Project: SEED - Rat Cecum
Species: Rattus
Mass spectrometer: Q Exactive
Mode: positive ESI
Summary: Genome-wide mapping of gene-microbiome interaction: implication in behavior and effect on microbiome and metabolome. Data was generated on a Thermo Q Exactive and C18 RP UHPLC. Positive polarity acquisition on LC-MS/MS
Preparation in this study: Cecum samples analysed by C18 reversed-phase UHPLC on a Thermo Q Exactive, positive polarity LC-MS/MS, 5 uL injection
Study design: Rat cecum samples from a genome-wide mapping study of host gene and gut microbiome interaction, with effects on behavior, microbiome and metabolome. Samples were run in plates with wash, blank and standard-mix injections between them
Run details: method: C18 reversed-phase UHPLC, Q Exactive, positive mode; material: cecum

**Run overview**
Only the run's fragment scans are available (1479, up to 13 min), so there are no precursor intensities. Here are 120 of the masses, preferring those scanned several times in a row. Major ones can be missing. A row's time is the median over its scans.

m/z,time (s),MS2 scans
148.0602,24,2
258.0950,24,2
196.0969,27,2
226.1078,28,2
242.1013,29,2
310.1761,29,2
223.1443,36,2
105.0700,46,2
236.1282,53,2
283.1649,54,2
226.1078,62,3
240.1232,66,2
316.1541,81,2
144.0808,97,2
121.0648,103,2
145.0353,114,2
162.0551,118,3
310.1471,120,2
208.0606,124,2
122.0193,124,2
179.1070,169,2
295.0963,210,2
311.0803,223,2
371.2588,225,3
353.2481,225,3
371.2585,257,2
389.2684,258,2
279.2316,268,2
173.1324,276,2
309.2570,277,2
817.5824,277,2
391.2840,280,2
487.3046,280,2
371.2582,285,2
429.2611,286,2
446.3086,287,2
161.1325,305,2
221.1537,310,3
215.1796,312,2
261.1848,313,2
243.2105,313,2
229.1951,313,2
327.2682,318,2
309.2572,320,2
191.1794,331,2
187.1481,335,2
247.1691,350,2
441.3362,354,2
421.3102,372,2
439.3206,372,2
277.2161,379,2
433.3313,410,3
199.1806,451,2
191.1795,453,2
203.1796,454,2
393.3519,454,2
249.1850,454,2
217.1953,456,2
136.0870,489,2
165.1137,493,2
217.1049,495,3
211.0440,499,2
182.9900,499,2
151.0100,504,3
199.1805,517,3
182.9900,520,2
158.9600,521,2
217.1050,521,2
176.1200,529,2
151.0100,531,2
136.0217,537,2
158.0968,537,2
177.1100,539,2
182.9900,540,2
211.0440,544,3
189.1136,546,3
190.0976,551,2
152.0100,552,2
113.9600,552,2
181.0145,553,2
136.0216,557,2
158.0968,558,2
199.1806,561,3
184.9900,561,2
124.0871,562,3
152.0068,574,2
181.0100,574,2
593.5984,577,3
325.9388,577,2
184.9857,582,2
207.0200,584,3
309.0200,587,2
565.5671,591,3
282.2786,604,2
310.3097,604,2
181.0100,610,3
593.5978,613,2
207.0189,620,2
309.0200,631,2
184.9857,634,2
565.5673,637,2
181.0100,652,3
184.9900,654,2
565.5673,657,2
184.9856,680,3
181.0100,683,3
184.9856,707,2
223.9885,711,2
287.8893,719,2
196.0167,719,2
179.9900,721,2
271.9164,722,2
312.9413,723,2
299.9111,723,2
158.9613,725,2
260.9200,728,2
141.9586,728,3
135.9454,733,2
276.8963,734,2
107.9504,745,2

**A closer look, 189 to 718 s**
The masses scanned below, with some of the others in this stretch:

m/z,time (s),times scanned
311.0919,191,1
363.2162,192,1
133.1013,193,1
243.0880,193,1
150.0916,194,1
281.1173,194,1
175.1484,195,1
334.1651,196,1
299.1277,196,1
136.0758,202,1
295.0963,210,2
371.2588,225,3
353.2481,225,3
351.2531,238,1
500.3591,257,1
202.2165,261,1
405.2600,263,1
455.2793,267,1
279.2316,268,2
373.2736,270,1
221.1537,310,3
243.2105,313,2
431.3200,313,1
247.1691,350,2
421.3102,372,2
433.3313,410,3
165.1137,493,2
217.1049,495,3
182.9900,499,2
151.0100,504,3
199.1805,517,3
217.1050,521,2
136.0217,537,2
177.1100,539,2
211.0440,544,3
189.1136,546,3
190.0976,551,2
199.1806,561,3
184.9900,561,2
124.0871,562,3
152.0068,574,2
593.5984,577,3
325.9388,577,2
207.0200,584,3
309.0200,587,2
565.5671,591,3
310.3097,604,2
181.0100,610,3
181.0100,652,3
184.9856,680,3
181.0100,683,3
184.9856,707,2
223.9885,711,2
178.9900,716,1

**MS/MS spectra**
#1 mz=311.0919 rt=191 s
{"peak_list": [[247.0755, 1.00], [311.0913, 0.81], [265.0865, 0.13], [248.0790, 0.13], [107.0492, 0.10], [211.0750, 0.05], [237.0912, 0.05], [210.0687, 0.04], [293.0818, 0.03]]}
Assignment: The ion is C18H15O5+.
Peak assignments:
107.0492: C7H7O+
211.0750: C14H11O2+ (C4H4O3 lost)
237.0912: C16H13O2+ (C2H2O3 lost)
247.0755: C17H11O2+ (CH2O2 + H2O lost)
265.0865: C17H13O3+ (CH2O2 lost)
311.0913: precursor

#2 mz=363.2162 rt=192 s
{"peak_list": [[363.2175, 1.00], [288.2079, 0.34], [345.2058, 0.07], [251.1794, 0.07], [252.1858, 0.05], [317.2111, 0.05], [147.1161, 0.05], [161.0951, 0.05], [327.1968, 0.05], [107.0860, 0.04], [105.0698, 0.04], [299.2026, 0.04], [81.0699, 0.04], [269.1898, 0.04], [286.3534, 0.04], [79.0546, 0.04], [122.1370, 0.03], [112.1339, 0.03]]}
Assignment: The ion is C21H31O5+.
Peak assignments:
79.0546: C6H7+
81.0699: C6H9+
105.0698: C8H9+
107.0860: C8H11+
147.1161: C11H15+
251.1794: C19H23+
269.1898: C19H25O+ (C2H6O4 lost)
288.2079: C19H28O2+•
317.2111: C20H29O3+ (CH2O2 lost)
327.1968: C21H27O3+ (2 H2O lost)
345.2058: C21H29O4+ (H2O lost)
363.2175: precursor
Possible structures for C21H30O5 [M+H]+ (probability):
CC(C)=CCC12CC(C(C)(C)O)C(C)(C(=O)C(C(=O)C(C)C)=C1O)C2=O (21%)
5beta-Dihydroaldosterone, CC12CCC(=O)CC1CCC1C2C(O)CC2(C=O)C(C(=O)CO)CCC12 (7%)
CC(C)C(=O)C1=C(O)C23CC(C(C)(C)O)C(C)(C)C2CC(C)(C1=O)C3=O (5%)
other (67%)

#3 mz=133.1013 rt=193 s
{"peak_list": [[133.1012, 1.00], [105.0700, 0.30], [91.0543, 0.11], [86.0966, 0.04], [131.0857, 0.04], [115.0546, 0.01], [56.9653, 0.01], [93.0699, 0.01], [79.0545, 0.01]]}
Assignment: Level 4: C10H13+.
Peak assignments:
91.0543: C7H7+ (C3H6 lost)
105.0700: C8H9+ (C2H4 lost)
133.1012: precursor

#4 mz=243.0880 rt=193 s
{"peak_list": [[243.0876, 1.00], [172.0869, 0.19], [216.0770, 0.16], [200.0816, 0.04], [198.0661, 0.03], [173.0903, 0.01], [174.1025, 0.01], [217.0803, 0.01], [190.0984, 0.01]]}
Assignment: [M+H]+, C12H10N4O2, Oc1nc(O)nc2nc3cc(C)c(C)cc3nc12, lumichrome [level 2] Isomers are not excluded. (Organoheterocyclic compounds > Pteridines and derivatives).
Peak assignments:
172.0869: C10H10N3+ (C2HNO2 lost)
198.0661: C11H8N3O+ (CH3NO lost)
200.0816: C11H10N3O+ (HNCO lost)
216.0770: C11H10N3O2+ (HCN lost)
243.0876: precursor

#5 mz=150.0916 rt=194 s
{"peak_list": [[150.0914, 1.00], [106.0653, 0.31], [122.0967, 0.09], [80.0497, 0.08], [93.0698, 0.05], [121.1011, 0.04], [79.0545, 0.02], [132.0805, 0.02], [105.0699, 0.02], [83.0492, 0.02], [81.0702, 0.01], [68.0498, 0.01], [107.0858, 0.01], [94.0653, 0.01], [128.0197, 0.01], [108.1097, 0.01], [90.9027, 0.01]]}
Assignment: The ion is C9H12NO+.
Peak assignments:
68.0498: C4H6N+ (C5H6O lost)
79.0545: C6H7+ (C3H5NO lost)
80.0497: C5H6N+ (C4H6O lost)
81.0702: C6H9+ (C3H3NO lost)
83.0492: C5H7O+ (C4H5N lost)
93.0698: C7H9+ (C2H3NO lost)
105.0699: C8H9+ (CH3NO lost)
106.0653: C7H8N+ (C2H4O lost)
122.0967: C8H12N+ (CO lost)
132.0805: C9H10N+ (H2O lost)
150.0914: precursor

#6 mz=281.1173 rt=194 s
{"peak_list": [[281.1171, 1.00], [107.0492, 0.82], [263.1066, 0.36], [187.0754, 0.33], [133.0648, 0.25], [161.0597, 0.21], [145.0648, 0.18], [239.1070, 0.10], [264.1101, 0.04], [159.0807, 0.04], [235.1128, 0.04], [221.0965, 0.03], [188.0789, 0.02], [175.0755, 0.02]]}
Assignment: The ion is C18H17O3+.
Peak assignments:
107.0492: C7H7O+ (C11H10O2 lost)
133.0648: C9H9O+ (C9H8O2 lost)
145.0648: C10H9O+ (C8H8O2 lost)
159.0807: C11H11O+ (C7H6O2 lost)
161.0597: C10H9O2+ (C8H8O lost)
187.0754: C12H11O2+ (C6H6O lost)
235.1128: C17H15O+ (CH2O2 lost)
239.1070: C16H15O2+ (C2H2O lost)
263.1066: C18H15O2+ (H2O lost)
281.1171: precursor

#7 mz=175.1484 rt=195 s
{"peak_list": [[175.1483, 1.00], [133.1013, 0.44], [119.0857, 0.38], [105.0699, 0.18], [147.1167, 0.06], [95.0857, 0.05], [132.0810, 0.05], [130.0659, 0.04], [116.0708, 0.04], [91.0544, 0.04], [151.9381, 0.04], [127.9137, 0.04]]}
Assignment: The ion is C13H19+.
Peak assignments:
91.0544: C7H7+ (C6H12 lost)
95.0857: C7H11+ (C6H8 lost)
105.0699: C8H9+ (C5H10 lost)
119.0857: C9H11+ (C4H8 lost)
133.1013: C10H13+ (C3H6 lost)
147.1167: C11H15+ (C2H4 lost)
175.1483: precursor

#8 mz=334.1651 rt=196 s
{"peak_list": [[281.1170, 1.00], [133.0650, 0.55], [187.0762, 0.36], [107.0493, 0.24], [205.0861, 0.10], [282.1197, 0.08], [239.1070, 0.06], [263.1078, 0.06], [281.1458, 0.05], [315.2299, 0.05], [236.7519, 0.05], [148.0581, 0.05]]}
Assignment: Ion C18H24NO5+, likely [M+NH4]+ of C18H20O5; structure open.
Peak assignments:
107.0493: C7H7O+
133.0650: C9H9O+
187.0762: C12H11O2+ (C6H13NO3 lost)
205.0861: C12H13O3+ (C6H11NO2 lost)
239.1070: C16H15O2+
263.1078: C18H15O2+
281.1170: C18H17O3+ (2 H2O + NH3 lost)

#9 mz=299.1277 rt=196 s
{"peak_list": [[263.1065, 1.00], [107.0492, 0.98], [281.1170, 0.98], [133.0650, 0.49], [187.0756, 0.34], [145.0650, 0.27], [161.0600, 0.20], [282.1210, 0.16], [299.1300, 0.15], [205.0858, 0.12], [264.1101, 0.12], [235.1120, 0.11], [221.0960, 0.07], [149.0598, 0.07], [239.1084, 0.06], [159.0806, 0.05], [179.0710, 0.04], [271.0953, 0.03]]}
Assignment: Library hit: Enterolactone; C18H18O4; [M+H]+; c1ccc(CC2COC(=O)C2Cc2cccc(O)c2)cc1O. Stereochemistry is not determined. Class: Furanoid lignans.
Peak assignments:
107.0492: C7H7O+ (piece *Cc1cccc(O)c1)
133.0650: C9H9O+ (C9H10O3 lost)
145.0650: C10H9O+ (C8H10O3 lost)
149.0598: C9H9O2+ (C9H10O2 lost)
159.0806: C11H11O+ (C7H8O3 lost)
161.0600: C10H9O2+ (C8H10O2 lost)
179.0710: C10H11O3+ (C8H8O lost)
187.0756: C12H11O2+ (C6H8O2 lost)
205.0858: C12H13O3+ (C6H6O lost)
235.1120: C17H15O+ (CH2O2 + H2O lost)
263.1065: C18H15O2+ (2 H2O lost)
281.1170: C18H17O3+ (H2O lost)
299.1300: precursor

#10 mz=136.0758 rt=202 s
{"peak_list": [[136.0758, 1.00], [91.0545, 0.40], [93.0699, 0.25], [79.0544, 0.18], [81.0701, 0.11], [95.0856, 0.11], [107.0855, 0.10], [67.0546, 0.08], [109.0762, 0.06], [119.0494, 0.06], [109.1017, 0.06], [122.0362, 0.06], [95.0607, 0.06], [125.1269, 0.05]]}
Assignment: The ion is C8H10NO+. This scan alone may not settle the call.
Peak assignments:
67.0546: C5H7+ (C3H3NO lost)
79.0544: C6H7+ (C2H3NO lost)
81.0701: C6H9+ (C2HNO lost)
91.0545: C7H7+ (CH3NO lost)
93.0699: C7H9+ (HNCO lost)
119.0494: C8H7O+ (NH3 lost)
136.0758: precursor

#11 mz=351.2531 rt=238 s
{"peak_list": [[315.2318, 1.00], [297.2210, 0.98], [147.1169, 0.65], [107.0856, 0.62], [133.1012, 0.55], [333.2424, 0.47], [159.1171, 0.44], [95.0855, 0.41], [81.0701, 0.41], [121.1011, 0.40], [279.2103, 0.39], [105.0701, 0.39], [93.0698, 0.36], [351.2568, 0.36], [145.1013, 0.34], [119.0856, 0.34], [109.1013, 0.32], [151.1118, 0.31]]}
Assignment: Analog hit: Alfaxalone | CC(=O)C1CCC2C3CCC4CC(O)CCC4(C)C3C(=O)CC12C | [M+H]+ | delta +18.0106 | +H2O. Ion formula C21H35O4+. Suggests water added: a hydrated form, or a less dehydrated ion of the same compound. The formula is firmer than the structure.
Peak assignments:
81.0701: C6H9+
93.0698: C7H9+
95.0855: C7H11+
105.0701: C8H9+
107.0856: C8H11+
109.1013: C8H13+
119.0856: C9H11+
121.1011: C9H13+
133.1012: C10H13+
145.1013: C11H13+
147.1169: C11H15+
151.1118: C10H15O+
159.1171: C12H15+ (C9H20O4 lost)
279.2103: C21H27+
297.2210: C21H29O+ (3 H2O lost)
315.2318: C21H31O2+ (2 H2O lost)
333.2424: C21H33O3+ (H2O lost)
351.2568: precursor

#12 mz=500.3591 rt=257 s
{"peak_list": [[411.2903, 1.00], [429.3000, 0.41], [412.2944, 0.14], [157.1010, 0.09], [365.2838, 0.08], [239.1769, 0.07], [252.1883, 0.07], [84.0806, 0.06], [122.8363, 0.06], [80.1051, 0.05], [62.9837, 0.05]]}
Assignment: Ion C27H50NO7+, likely [M+NH4]+ of C27H46O7; structure open. Likely class: Steroids and steroid derivatives.
Peak assignments:
157.1010: C12H13+
365.2838: C26H37O+
411.2903: C27H39O3+
429.3000: C27H41O4+
Possible structures for C27H46O7 [M+NH4]+ (probability):
CC(CCC(O)C(C)C(=O)O)C1CCC2C3C(O)CC4CC(O)CC(O)C4(C)C3CC(O)C12C (8%)
CC(CCC(O)C(C)C(=O)O)C1CCC2C3C(O)C(O)C4CC(O)CCC4(C)C3CC(O)C12C (5%)
other (87%)

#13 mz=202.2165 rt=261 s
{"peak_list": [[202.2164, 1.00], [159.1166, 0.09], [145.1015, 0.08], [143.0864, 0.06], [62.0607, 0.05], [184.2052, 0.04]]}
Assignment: Ion formula probably C12H28NO+.

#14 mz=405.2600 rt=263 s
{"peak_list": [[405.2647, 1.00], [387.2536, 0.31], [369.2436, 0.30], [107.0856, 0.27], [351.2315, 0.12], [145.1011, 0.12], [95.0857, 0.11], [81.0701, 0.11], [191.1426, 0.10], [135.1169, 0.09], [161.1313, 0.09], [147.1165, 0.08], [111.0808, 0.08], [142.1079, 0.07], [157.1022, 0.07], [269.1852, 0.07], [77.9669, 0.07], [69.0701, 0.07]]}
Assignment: Fragments with one fitting formula: 147.1165 C11H15+, 145.1011 C11H13+, 135.1169 C10H15+, 111.0808 C7H11O+, 107.0856 C8H11+, 95.0857 C7H11+, 81.0701 C6H9+, 69.0701 C5H9+.

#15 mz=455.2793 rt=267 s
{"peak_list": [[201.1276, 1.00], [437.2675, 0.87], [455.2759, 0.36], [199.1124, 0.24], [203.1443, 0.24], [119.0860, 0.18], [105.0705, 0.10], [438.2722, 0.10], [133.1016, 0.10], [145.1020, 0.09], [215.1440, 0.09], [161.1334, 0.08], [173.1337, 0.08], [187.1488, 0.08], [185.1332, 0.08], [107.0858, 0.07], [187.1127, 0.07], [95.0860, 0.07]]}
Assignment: The ion is C28H39O5+.
Peak assignments:
95.0860: C7H11+
105.0705: C8H9+
107.0858: C8H11+
119.0860: C9H11+
133.1016: C10H13+
145.1020: C11H13+
161.1334: C12H17+
185.1332: C14H17+
187.1127: C13H15O+
187.1488: C14H19+
199.1124: C14H15O+
201.1276: C14H17O+
215.1440: C15H19O+
437.2675: C28H37O4+ (H2O lost)
455.2759: precursor

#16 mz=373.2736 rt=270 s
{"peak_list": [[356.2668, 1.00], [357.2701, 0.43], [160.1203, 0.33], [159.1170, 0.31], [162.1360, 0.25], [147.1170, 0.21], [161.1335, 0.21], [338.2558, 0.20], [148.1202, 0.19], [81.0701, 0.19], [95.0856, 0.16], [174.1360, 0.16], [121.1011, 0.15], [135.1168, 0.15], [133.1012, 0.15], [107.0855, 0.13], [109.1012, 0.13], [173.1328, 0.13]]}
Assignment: Ion formula probably C24H37O3+. May be an in-source fragment. Much of the strong signal is not assigned to this ion.

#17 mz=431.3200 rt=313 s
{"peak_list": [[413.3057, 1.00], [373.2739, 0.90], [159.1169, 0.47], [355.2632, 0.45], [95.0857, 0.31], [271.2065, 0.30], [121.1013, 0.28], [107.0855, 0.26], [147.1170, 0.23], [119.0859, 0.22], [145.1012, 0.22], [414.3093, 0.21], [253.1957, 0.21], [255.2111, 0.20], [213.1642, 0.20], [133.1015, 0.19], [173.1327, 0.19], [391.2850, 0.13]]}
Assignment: Fragments with one fitting formula: 173.1327 C13H17+, 159.1169 C12H15+, 147.1170 C11H15+, 145.1012 C11H13+, 133.1015 C10H13+, 121.1013 C9H13+, 119.0859 C9H11+, 107.0855 C8H11+, 95.0857 C7H11+.

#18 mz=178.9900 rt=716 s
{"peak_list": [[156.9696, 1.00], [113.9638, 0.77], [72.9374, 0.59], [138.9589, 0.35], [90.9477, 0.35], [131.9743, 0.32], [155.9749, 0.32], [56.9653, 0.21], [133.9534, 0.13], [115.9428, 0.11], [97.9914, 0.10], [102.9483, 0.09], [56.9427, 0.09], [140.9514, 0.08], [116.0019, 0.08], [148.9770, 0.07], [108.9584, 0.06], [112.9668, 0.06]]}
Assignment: Reads as inorganic or metal-containing ion.

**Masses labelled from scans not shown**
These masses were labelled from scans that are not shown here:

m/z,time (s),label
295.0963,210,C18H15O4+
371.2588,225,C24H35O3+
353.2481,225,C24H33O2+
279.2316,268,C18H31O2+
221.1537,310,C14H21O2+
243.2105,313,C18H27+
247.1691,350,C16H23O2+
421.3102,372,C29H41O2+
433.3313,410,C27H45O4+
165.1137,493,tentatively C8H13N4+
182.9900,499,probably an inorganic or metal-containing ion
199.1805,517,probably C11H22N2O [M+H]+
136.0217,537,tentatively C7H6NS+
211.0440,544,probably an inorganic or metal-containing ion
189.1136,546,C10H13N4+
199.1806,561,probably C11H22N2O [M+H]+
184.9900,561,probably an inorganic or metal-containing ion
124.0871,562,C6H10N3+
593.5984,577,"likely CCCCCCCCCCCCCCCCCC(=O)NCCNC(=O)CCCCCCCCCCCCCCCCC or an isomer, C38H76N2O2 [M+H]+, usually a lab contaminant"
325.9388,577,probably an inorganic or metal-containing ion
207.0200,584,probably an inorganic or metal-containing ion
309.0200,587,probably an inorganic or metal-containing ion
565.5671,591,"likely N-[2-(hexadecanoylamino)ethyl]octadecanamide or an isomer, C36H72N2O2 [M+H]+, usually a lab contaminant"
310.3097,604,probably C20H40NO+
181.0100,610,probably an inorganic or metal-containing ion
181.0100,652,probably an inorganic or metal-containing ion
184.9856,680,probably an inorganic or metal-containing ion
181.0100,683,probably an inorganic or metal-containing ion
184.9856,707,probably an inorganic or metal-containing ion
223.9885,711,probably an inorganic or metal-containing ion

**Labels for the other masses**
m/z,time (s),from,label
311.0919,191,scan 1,C18H15O5+
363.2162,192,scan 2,C21H31O5+
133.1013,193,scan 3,C10H13+
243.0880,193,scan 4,"putatively lumichrome, C12H10N4O2 [M+H]+"
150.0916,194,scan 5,C9H12NO+
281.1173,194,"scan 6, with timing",probably [M+H-H2O]+ of the molecule that gives 299.1277 (putatively Enterolactone)
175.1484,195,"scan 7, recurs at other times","C13H19+ (perhaps background, or a peak's tail)"
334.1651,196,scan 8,probably C18H20O5 [M+NH4]+
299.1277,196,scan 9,"putatively Enterolactone, C18H18O4 [M+H]+"
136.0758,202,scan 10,probably C8H10NO+
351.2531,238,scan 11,C21H35O4+
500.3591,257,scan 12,probably C27H46O7 [M+NH4]+
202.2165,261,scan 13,tentatively C12H28NO+
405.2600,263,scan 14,unknown
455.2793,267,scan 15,C28H39O5+
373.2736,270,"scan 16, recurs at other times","tentatively C24H37O3+ (the spectrum may be mixed) (perhaps background, or a peak's tail)"
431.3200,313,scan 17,unknown
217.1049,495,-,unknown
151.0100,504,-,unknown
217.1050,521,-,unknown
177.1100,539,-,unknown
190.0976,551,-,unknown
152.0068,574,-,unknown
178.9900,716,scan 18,probably an inorganic or metal-containing ion

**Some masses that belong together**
- At 196 s, 2 masses probably come from one molecule, putatively Enterolactone (C18H18O4): 299.1277 [M+H]+ and 281.1173 [M+H-H2O]+.